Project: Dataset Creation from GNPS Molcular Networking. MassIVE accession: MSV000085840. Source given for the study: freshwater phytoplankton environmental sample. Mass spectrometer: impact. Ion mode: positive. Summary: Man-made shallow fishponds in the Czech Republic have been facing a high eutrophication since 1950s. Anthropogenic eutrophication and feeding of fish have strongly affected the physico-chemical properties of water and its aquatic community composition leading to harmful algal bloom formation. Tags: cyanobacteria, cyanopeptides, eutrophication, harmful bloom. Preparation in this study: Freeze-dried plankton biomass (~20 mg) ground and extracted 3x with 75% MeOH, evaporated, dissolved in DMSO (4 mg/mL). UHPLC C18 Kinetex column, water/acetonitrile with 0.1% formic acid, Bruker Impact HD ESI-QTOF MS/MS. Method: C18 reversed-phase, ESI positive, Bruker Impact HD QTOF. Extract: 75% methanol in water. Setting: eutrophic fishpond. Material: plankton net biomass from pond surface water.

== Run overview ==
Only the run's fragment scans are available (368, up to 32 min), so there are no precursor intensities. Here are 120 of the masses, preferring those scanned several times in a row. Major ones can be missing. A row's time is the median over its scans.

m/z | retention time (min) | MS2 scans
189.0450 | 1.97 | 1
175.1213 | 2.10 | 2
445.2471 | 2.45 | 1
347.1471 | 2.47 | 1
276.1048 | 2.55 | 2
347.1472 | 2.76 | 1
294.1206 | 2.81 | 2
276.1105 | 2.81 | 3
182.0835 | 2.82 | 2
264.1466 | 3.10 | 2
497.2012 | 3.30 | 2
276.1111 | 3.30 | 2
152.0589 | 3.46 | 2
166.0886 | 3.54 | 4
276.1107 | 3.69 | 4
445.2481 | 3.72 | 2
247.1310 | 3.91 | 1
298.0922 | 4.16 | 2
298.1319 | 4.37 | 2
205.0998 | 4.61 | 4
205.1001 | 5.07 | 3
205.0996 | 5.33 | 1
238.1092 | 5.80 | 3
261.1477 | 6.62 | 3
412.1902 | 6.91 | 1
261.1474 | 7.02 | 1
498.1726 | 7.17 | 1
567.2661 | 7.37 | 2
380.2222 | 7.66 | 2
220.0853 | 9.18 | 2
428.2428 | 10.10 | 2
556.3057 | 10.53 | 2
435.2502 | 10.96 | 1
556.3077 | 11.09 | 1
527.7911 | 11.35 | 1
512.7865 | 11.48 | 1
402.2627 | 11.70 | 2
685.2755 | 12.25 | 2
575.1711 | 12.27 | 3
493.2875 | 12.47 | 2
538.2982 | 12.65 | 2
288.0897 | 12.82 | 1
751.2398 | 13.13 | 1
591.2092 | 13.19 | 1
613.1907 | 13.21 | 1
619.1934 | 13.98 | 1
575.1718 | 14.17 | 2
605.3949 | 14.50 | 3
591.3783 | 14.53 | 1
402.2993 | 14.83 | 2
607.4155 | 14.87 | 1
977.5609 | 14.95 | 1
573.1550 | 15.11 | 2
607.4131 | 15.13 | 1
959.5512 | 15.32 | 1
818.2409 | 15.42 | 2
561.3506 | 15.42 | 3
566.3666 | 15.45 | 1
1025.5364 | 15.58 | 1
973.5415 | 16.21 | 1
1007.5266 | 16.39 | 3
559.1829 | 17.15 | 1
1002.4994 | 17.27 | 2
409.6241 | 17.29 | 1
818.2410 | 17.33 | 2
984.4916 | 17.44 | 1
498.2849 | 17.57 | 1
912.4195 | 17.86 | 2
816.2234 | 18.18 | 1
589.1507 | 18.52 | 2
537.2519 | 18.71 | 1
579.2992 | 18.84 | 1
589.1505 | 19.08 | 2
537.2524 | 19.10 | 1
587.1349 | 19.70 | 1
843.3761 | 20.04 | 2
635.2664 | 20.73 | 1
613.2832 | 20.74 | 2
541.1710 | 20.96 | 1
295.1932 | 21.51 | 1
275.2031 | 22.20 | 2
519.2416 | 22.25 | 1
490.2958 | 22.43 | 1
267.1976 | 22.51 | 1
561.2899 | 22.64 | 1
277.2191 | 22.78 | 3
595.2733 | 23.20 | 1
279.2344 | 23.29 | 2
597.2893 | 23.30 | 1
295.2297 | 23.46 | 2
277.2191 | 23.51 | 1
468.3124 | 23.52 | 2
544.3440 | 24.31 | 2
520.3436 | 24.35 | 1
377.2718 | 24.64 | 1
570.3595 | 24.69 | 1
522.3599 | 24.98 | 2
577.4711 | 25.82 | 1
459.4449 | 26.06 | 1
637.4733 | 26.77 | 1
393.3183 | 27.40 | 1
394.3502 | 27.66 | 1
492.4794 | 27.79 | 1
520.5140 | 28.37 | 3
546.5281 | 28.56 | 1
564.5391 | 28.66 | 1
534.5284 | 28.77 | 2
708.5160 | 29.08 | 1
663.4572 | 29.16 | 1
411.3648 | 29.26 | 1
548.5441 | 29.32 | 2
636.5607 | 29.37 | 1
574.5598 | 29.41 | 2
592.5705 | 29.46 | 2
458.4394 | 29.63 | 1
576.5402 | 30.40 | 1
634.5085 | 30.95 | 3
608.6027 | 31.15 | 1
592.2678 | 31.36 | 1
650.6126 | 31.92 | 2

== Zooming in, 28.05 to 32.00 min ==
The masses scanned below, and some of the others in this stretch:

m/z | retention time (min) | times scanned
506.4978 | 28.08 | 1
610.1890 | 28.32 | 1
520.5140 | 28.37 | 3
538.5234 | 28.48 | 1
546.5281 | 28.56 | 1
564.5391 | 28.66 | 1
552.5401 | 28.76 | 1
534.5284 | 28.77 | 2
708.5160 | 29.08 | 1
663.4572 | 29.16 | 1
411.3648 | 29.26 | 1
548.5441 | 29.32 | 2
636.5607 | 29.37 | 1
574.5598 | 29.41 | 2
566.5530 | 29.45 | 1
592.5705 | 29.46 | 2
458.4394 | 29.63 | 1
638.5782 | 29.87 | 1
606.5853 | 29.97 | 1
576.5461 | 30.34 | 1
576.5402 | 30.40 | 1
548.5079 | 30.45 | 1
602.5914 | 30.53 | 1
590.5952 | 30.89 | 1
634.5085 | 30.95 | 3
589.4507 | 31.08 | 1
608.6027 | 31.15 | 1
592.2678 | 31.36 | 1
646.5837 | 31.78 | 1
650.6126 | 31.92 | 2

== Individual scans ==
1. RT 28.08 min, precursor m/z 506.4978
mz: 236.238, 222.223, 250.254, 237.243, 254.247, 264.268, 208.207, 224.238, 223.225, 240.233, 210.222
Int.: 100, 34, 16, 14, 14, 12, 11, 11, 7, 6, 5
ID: Probably Cer 33:1;O2, C33H65NO3, as [M+H-H2O]+. Estimated probability 0.77.
Peak formulas, by exact mass: 208.207 C14H26N+; 210.222 C14H28N+; 222.223 C15H28N+; 224.238 C15H30N+; 236.238 C16H30N+; 240.233 C15H30NO+; 250.254 C17H32N+; 254.247 C16H32NO+; 264.268 C18H34N+

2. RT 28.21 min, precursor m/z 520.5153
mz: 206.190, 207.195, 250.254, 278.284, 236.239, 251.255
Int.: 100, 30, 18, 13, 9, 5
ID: A weak lead: Cer 34:1;O2, C34H67NO3, [M+H-H2O]+. A better scan would help confirm this. Estimated probability 0.57.
Peak formulas, by exact mass: 206.190 C14H24N+; 250.254 C17H32N+; 278.284 C19H36N+

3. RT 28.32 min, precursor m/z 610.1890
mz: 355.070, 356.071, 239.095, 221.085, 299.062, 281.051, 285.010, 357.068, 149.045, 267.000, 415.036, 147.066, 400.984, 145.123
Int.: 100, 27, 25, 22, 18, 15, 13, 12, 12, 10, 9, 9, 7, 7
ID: Fragments with one fitting formula: 145.123 C8H17O2+. No formula scored well. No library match.

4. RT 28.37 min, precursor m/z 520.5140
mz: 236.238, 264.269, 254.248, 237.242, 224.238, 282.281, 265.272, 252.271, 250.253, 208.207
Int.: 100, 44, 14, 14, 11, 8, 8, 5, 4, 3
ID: Lipid: Cer 34:1;O2 (C34H67NO3, [M+H-H2O]+).
Peak formulas, by exact mass: 224.238 C15H30N+; 236.238 C16H30N+; 250.253 C17H32N+; 254.248 C16H32NO+; 264.269 C18H34N+; 282.281 C18H36NO+

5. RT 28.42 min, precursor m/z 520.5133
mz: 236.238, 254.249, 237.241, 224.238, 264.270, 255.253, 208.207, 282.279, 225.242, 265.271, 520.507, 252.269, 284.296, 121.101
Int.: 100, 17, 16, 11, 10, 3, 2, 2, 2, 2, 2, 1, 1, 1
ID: A weak lead: Cer 34:1;O2, C34H67NO3, [M+H-H2O]+. Estimated probability 0.69.
Peak formulas, by exact mass: 224.238 C15H30N+; 236.238 C16H30N+; 254.249 C16H32NO+; 264.270 C18H34N+; 520.507 C34H66NO2+ (precursor)

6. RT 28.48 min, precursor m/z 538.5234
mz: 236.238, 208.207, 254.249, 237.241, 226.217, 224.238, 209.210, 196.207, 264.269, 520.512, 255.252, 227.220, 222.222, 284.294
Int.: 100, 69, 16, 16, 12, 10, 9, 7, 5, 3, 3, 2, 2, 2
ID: A weak lead: Cer 34:1;O2, C34H67NO3, [M+H]+. This ion alone may not settle the call. Estimated probability 0.53.
Peak formulas, by exact mass: 196.207 C13H26N+; 208.207 C14H26N+; 224.238 C15H30N+; 226.217 C14H28NO+; 236.238 C16H30N+; 254.249 C16H32NO+; 264.269 C18H34N+

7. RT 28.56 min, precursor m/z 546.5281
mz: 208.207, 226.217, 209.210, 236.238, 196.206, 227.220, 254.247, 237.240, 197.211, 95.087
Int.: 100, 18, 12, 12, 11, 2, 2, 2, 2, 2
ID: Composition C36H68NO2+; not identified further. Estimated probability 0.99. Likely class: Sphingolipids.
Peak formulas, by exact mass: 196.206 C13H26N+; 208.207 C14H26N+; 226.217 C14H28NO+; 236.238 C16H30N+

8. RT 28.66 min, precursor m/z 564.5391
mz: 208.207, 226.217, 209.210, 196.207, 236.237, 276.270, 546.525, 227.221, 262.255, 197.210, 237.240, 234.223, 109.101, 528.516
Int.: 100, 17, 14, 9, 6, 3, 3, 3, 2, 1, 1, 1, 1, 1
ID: A weak lead: Cer 36:2;O2, C36H69NO3, [M+H]+. Estimated probability 0.64.
Peak formulas, by exact mass: 196.207 C13H26N+; 208.207 C14H26N+; 226.217 C14H28NO+; 236.237 C16H30N+

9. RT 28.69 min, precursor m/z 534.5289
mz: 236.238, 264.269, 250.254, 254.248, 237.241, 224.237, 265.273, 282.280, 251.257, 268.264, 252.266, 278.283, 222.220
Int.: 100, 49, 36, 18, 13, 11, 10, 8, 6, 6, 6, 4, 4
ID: [M+H-H2O]+ of Cer 35:1;O2, C35H69NO3 (rule-based lipid annotation). Sum composition; the individual chains are not resolved.
Peak formulas, by exact mass: 224.237 C15H30N+; 236.238 C16H30N+; 250.254 C17H32N+; 254.248 C16H32NO+; 264.269 C18H34N+; 268.264 C17H34NO+; 278.283 C19H36N+; 282.280 C18H36NO+

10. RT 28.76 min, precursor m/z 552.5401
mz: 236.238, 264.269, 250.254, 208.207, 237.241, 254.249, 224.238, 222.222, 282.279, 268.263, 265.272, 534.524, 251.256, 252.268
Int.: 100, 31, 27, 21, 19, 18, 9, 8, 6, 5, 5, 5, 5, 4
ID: Comes out with scan 9, and together they fit one molecule, C35H69NO3, as [M+H-H2O]+ there and [M+H]+ here. Cer 35:1;O2, C35H69NO3, [M+H]+; ceramide by its class-specific fragments.
Peak formulas, by exact mass: 208.207 C14H26N+; 222.222 C15H28N+; 224.238 C15H30N+; 236.238 C16H30N+; 250.254 C17H32N+; 252.268 C17H34N+; 254.249 C16H32NO+; 264.269 C18H34N+; 268.263 C17H34NO+; 282.279 C18H36NO+; 534.524 C35H68NO2+ (H2O lost)

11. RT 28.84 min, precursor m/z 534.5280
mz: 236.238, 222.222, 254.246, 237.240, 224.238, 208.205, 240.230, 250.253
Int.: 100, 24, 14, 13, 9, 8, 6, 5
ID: A weak lead: Cer 35:1;O2, C35H69NO3, [M+H-H2O]+. Estimated probability 0.67.
Peak formulas, by exact mass: 208.205 C14H26N+; 222.222 C15H28N+; 224.238 C15H30N+; 236.238 C16H30N+; 250.253 C17H32N+

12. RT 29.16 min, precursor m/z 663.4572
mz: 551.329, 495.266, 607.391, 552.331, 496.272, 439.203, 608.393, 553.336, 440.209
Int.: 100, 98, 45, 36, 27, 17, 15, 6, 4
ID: Tris(2,4-di-tert-butylphenyl)phosphate, C42H63O4P, [M+H]+, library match (level 2). SMILES CC(C)(C)c1ccc(OP(=O)(Oc2ccc(C(C)(C)C)cc2C(C)(C)C)Oc2ccc(C(C)(C)C)cc2C(C)(C)C)c(C(C)(C)C)c1 Isomers are not excluded. Compound class: Organic acids and derivatives > Organic phosphoric acids and derivatives.
Peak formulas, by exact mass: 439.203 C26H32O4P+; 495.266 C30H40O4P+ (C12H24 lost); 551.329 C34H48O4P+ (C8H16 lost); 607.391 C38H56O4P+ (C4H8 lost)

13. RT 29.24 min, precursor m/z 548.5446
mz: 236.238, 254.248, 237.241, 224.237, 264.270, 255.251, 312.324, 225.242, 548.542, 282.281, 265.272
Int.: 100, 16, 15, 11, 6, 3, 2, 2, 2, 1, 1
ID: Composition C36H70NO2+; not identified further. Estimated probability 1.00. Likely class: Sphingolipids.
Peak formulas, by exact mass: 224.237 C15H30N+; 236.238 C16H30N+; 254.248 C16H32NO+; 264.270 C18H34N+; 548.542 C36H70NO2+ (precursor)

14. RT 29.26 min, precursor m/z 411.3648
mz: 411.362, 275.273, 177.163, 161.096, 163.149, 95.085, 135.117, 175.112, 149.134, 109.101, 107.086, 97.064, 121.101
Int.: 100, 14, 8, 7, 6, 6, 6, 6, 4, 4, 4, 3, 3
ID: Composition C29H47O+; not identified further. Estimated probability 1.00. Likely class: Steroids and steroid derivatives.
Possible structures for C29H46O [M+H]+ (probability): Stigmasta-4,6-dien-3-one, CCC(CCC(C)C1CCC2C3C=CC4=CC(=O)CCC4(C)C3CCC12C)C(C)C: 36%; Stigmasta-3,5-dien-7-one, CCC(CCC(C)C1CCC2C3C(=O)C=C4C=CCCC4(C)C3CCC12C)C(C)C: 6%; none of these: 58%
Peak formulas, by exact mass: 95.085 C7H11+; 97.064 C6H9O+; 107.086 C8H11+; 109.101 C8H13+; 121.101 C9H13+; 135.117 C10H15+; 161.096 C11H13O+; 163.149 C12H19+; 175.112 C12H15O+; 177.163 C13H21+; 275.273 C20H35+ (C9H12O lost); 411.362 C29H47O+ (precursor)

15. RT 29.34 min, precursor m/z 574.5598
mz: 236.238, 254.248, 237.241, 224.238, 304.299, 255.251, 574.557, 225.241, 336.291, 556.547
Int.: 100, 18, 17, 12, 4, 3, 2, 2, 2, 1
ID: Composition C38H72NO2+; not identified further. Estimated probability 0.99. Likely class: Sphingolipids.
Peak formulas, by exact mass: 224.238 C15H30N+; 236.238 C16H30N+; 254.248 C16H32NO+; 574.557 C38H72NO2+ (precursor)

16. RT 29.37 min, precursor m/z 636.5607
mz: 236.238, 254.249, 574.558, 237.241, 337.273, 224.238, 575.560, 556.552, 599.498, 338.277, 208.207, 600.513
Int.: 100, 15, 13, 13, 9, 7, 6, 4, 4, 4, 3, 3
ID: Tentative composition C39H74NO5+. Estimated probability 0.73.
Peak formulas, by exact mass: 224.238 C15H30N+; 236.238 C16H30N+; 254.249 C16H32NO+; 337.273 C21H37O3+; 574.558 C38H72NO2+ (CH2O3 lost)

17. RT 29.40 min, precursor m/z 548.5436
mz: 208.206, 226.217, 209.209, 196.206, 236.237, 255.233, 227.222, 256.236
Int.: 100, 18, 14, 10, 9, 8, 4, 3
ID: A weak lead: Cer 36:1;O2, C36H71NO3, [M+H-H2O]+. Estimated probability 0.62.
Peak formulas, by exact mass: 196.206 C13H26N+; 208.206 C14H26N+; 226.217 C14H28NO+; 236.237 C16H30N+; 255.233 C16H31O2+

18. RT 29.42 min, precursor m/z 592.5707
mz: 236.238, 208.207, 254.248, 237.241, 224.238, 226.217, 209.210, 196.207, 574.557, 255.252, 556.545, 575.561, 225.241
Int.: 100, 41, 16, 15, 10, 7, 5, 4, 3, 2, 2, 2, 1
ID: A weak lead: Cer 38:2;O2, C38H73NO3, [M+H]+. Estimated probability 0.64.
Peak formulas, by exact mass: 208.207 C14H26N+; 224.238 C15H30N+; 226.217 C14H28NO+; 236.238 C16H30N+; 254.248 C16H32NO+

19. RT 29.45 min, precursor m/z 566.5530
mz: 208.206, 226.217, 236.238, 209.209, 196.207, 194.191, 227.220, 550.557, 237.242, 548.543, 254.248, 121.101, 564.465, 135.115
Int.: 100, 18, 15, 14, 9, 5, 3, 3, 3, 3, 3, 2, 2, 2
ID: A weak lead: Cer 36:1;O2, C36H71NO3, [M+H]+. Estimated probability 0.63.
Peak formulas, by exact mass: 194.191 C13H24N+; 196.207 C13H26N+; 208.206 C14H26N+; 226.217 C14H28NO+; 236.238 C16H30N+

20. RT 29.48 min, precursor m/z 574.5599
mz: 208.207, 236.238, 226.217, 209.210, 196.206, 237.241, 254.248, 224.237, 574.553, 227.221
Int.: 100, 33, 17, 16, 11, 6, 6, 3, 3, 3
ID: Appears at about the same time as scan 18, and the two masses fit one molecule, C38H73NO3, as [M+H]+ there and [M+H-H2O]+ here. That would make the ion C38H72NO2+.
Peak formulas, by exact mass: 196.206 C13H26N+; 208.207 C14H26N+; 226.217 C14H28NO+; 236.238 C16H30N+; 254.248 C16H32NO+; 574.553 C38H72NO2+ (precursor)

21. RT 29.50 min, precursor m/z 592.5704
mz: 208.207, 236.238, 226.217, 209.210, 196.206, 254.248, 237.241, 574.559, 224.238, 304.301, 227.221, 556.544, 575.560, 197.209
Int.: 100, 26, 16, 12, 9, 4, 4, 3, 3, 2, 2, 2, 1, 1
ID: A weak lead: Cer 38:2;O2, C38H73NO3, [M+H]+. Estimated probability 0.65.
Peak formulas, by exact mass: 196.206 C13H26N+; 208.207 C14H26N+; 226.217 C14H28NO+; 236.238 C16H30N+; 254.248 C16H32NO+

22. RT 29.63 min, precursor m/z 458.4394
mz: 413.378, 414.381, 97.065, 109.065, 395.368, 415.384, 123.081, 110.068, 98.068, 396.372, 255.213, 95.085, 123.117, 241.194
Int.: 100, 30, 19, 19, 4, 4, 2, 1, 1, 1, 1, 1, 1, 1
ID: Mass differences fit C2H7N to 413.378. Tentative formulas, best first: C31H56NO+ 0.84. If right, neutral C31H55NO, [M+H]+. Assuming C31H56NO+: fragment formulas: 413.378 C29H49O+, 395.368 C29H47+, 109.065 C7H9O+, 97.065 C6H9O+. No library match.

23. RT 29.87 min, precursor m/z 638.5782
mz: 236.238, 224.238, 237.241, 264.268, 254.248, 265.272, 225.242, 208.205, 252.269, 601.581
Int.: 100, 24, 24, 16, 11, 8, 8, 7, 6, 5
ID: Tentative formulas, best first: C39H76NO5+ 0.80. If right, neutral C39H72O5, [M+NH4]+. Assuming C39H76NO5+: fragment formulas: 264.268 C18H34N+, 254.248 C16H32NO+, 252.269 C17H34N+, 236.238 C16H30N+, 224.238 C15H30N+, 208.205 C14H26N+. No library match.

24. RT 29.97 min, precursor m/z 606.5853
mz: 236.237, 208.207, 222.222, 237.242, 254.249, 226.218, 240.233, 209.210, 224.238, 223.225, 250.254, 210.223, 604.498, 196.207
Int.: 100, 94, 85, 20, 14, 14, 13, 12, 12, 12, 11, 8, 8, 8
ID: Likely formula C39H75NO3 ([M+H]+, ion C39H76NO3+). Estimated probability 0.93. Likely class: Sphingolipids.
Peak formulas, by exact mass: 208.207 C14H26N+; 210.223 C14H28N+; 222.222 C15H28N+; 224.238 C15H30N+; 226.218 C14H28NO+; 236.237 C16H30N+; 240.233 C15H30NO+; 250.254 C17H32N+; 254.249 C16H32NO+

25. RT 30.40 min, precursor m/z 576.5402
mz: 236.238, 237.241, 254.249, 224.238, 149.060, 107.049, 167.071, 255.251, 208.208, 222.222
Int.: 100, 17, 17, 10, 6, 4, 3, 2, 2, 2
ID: A weak lead: Cer 37:3;O2, C37H69NO3, [M+H]+. Estimated probability 0.66.
Peak formulas, by exact mass: 149.060 C9H9O2+; 224.238 C15H30N+; 236.238 C16H30N+; 254.249 C16H32NO+

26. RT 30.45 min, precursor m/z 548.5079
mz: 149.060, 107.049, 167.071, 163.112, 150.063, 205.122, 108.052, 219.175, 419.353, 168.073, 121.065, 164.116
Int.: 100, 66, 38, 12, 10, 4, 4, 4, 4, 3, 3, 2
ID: [M+NH4]+ of C35H62O3; probably Irganox 1076, CCCCCCCCCCCCCCCCCCOC(=O)CCc1cc(C(C)(C)C)c(O)c(C(C)(C)C)c1 or a near isomer. Estimated probability 0.81. Likely class: Fatty Acyls.
Peak formulas, by exact mass: 107.049 C7H7O+; 149.060 C9H9O2+; 163.112 C11H15O+; 167.071 C9H11O3+; 205.122 C13H17O2+; 219.175 C15H23O+; 419.353 C27H47O3+ (C8H19N lost)

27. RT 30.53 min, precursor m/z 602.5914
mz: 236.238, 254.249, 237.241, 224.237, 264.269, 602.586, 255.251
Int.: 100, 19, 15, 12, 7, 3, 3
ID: A weak lead: Cer 40:2;O2, C40H77NO3, [M+H-H2O]+. Estimated probability 0.60.
Peak formulas, by exact mass: 224.237 C15H30N+; 236.238 C16H30N+; 254.249 C16H32NO+; 264.269 C18H34N+; 602.586 C40H76NO2+ (precursor)

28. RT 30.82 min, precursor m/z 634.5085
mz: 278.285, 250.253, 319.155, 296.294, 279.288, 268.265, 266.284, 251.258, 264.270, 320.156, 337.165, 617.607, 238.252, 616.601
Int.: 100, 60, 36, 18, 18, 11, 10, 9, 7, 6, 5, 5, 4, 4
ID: Tentative composition C38H68NO6+. Estimated probability 0.76.
Peak formulas, by exact mass: 238.252 C16H32N+; 250.253 C17H32N+; 264.270 C18H34N+; 266.284 C18H36N+; 268.265 C17H34NO+; 278.285 C19H36N+; 296.294 C19H38NO+; 319.155 C18H23O5+; 337.165 C18H25O6+

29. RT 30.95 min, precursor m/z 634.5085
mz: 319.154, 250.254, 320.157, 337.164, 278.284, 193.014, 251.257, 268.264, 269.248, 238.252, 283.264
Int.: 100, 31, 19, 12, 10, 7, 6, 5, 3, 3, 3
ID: Composition C38H68NO6+; not identified further. Estimated probability 0.93. Likely class: Benzene and substituted derivatives.
Peak formulas, by exact mass: 193.014 C9H5O5+; 250.254 C17H32N+; 268.264 C17H34NO+; 278.284 C19H36N+; 319.154 C18H23O5+; 337.164 C18H25O6+

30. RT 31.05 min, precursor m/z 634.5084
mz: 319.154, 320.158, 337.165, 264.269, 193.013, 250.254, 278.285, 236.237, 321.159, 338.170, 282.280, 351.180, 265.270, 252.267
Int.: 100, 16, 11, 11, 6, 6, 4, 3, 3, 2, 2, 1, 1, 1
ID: Likely formula C38H64O6 ([M+NH4]+, ion C38H68NO6+). Estimated probability 0.90. Likely class: Benzene and substituted derivatives.
Possible structures for C38H64O6 [M+NH4]+ (probability): CCCCCCCCCCOC(=O)c1ccc(C(=O)OCCCCCCCCC)cc1C(=O)OCCCCCCCCCC (in silico): 6%; CC(C)CCCCCCCOC(=O)c1ccc(C(=O)OCCCCCCCC(C)C)c(C(=O)OCCCCCCC(C)C)c1 (in silico): 4%; none of these: 90%
Peak formulas, by exact mass: 193.013 C9H5O5+; 250.254 C17H32N+; 264.269 C18H34N+; 319.154 C18H23O5+; 337.165 C18H25O6+

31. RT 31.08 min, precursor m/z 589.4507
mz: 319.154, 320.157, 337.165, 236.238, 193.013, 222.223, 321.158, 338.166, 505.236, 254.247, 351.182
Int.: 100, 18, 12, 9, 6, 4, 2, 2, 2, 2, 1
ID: Likely formula C36H60O6 ([M+H]+, ion C36H61O6+). Estimated probability 0.93. Likely class: Benzene and substituted derivatives.
Possible structures for C36H60O6 [M+H]+ (probability): trinonyl benzene-1,2,4-tricarboxylate, CCCCCCCCCOC(=O)c1ccc(C(=O)OCCCCCCCCC)c(C(=O)OCCCCCCCCC)c1: 22%; tris(7-methyloctyl) benzene-1,2,4-tricarboxylate, CC(C)CCCCCCOC(=O)c1ccc(C(=O)OCCCCCCC(C)C)c(C(=O)OCCCCCCC(C)C)c1: 17%; trinonyl benzene-1,2,3-tricarboxylate, CCCCCCCCCOC(=O)c1cccc(C(=O)OCCCCCCCCC)c1C(=O)OCCCCCCCCC: 3%; none of these: 58%
Peak formulas, by exact mass: 193.013 C9H5O5+; 319.154 C18H23O5+; 337.165 C18H25O6+

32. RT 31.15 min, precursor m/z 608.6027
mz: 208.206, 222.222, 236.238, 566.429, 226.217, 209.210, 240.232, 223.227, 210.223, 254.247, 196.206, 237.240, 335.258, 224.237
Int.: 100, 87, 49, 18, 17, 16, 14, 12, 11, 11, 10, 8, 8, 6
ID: Probably Cer 39:1;O2, C39H77NO3, as [M+H]+. Estimated probability 0.73.
Peak formulas, by exact mass: 196.206 C13H26N+; 208.206 C14H26N+; 210.223 C14H28N+; 222.222 C15H28N+; 224.237 C15H30N+; 226.217 C14H28NO+; 236.238 C16H30N+; 240.232 C15H30NO+; 254.247 C16H32NO+

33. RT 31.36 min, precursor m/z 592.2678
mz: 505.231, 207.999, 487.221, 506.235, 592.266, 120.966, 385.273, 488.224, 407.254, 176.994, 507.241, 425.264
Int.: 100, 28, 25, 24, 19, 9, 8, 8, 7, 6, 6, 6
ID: A weak lead: LPS 22:6, C28H44NO9P, [M+Na]+. Estimated probability 0.64.
Peak formulas, by exact mass: 207.999 C3H8NNaO6P+; 487.221 C25H37NaO6P+ (C3H7NO3 lost); 505.231 C25H39NaO7P+ (C3H5NO2 lost); 592.266 C28H44NNaO9P+ (precursor)

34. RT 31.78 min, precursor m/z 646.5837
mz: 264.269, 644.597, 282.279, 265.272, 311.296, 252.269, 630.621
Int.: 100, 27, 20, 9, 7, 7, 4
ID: Tentative formulas, best first: C41H76NO4+ 0.37. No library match.

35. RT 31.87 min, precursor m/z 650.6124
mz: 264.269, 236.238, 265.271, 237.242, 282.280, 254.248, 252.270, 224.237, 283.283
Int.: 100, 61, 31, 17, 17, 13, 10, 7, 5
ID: Lipid Cer 41:2;O3 (C41H79NO4, [M+H]+); chains and positions are not fixed. Estimated probability 0.90.
Peak formulas, by exact mass: 224.237 C15H30N+; 236.238 C16H30N+; 252.270 C17H34N+; 254.248 C16H32NO+; 264.269 C18H34N+; 282.280 C18H36NO+

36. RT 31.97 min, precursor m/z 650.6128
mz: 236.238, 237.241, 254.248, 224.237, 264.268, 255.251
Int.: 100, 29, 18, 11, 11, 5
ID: Lipid Cer 41:2;O3 (C41H79NO4, [M+H]+); chains and positions are not fixed. Estimated probability 0.92.
Peak formulas, by exact mass: 224.237 C15H30N+; 236.238 C16H30N+; 254.248 C16H32NO+; 264.268 C18H34N+

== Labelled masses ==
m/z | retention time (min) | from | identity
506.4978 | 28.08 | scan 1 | likely Cer 33:1;O2, C33H65NO3 [M+H-H2O]+
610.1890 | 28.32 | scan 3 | no label
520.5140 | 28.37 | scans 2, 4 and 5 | Cer 34:1;O2, C34H67NO3 [M+H-H2O]+
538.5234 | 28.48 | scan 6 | tentatively Cer 34:1;O2, C34H67NO3 [M+H]+
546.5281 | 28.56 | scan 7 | C36H68NO2+
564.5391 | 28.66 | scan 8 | tentatively Cer 36:2;O2, C36H69NO3 [M+H]+
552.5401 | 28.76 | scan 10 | Cer 35:1;O2, C35H69NO3 [M+H]+
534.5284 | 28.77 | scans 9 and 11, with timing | probably [M+H-H2O]+ of the molecule that gives 552.5401 (Cer 35:1;O2)
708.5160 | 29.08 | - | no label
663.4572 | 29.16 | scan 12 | putatively Tris(2,4-di-tert-butylphenyl)phosphate, C42H63O4P [M+H]+, usually a lab contaminant
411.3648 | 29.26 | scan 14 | C29H47O+
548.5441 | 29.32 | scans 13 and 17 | tentatively Cer 36:1;O2, C36H71NO3 [M+H-H2O]+
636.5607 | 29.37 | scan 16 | tentatively C39H74NO5+
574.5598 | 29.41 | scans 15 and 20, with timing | probably [M+H-H2O]+ of the molecule that gives 592.5705 (tentatively Cer 38:2;O2)
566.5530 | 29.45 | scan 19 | tentatively Cer 36:1;O2, C36H71NO3 [M+H]+
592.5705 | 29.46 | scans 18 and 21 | tentatively Cer 38:2;O2, C38H73NO3 [M+H]+
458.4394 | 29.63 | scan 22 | no label
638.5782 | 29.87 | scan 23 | no label
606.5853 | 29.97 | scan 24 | probably C39H75NO3 [M+H]+
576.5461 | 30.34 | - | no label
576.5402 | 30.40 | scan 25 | tentatively Cer 37:3;O2, C37H69NO3 [M+H]+
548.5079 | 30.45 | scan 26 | likely Irganox 1076 or an isomer, C35H62O3 [M+NH4]+, usually a lab contaminant
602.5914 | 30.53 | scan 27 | tentatively Cer 40:2;O2, C40H77NO3 [M+H-H2O]+
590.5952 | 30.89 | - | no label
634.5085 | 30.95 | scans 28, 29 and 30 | probably C38H64O6 [M+NH4]+
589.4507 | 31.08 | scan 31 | probably C36H60O6 [M+H]+
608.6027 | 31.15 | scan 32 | likely Cer 39:1;O2, C39H77NO3 [M+H]+
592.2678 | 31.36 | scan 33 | tentatively LPS 22:6, C28H44NO9P [M+Na]+
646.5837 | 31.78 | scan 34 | no label
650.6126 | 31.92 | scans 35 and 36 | Cer 41:2;O3, C41H79NO4 [M+H]+

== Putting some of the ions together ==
- At 28.76 min, 2 masses probably come from one molecule, Cer 35:1;O2 (C35H69NO3): 552.5401 [M+H]+ and 534.5284 [M+H-H2O]+.
- At 29.46 min, 2 masses probably come from one molecule, tentatively Cer 38:2;O2 (C38H73NO3): 592.5705 [M+H]+ and 574.5598 [M+H-H2O]+.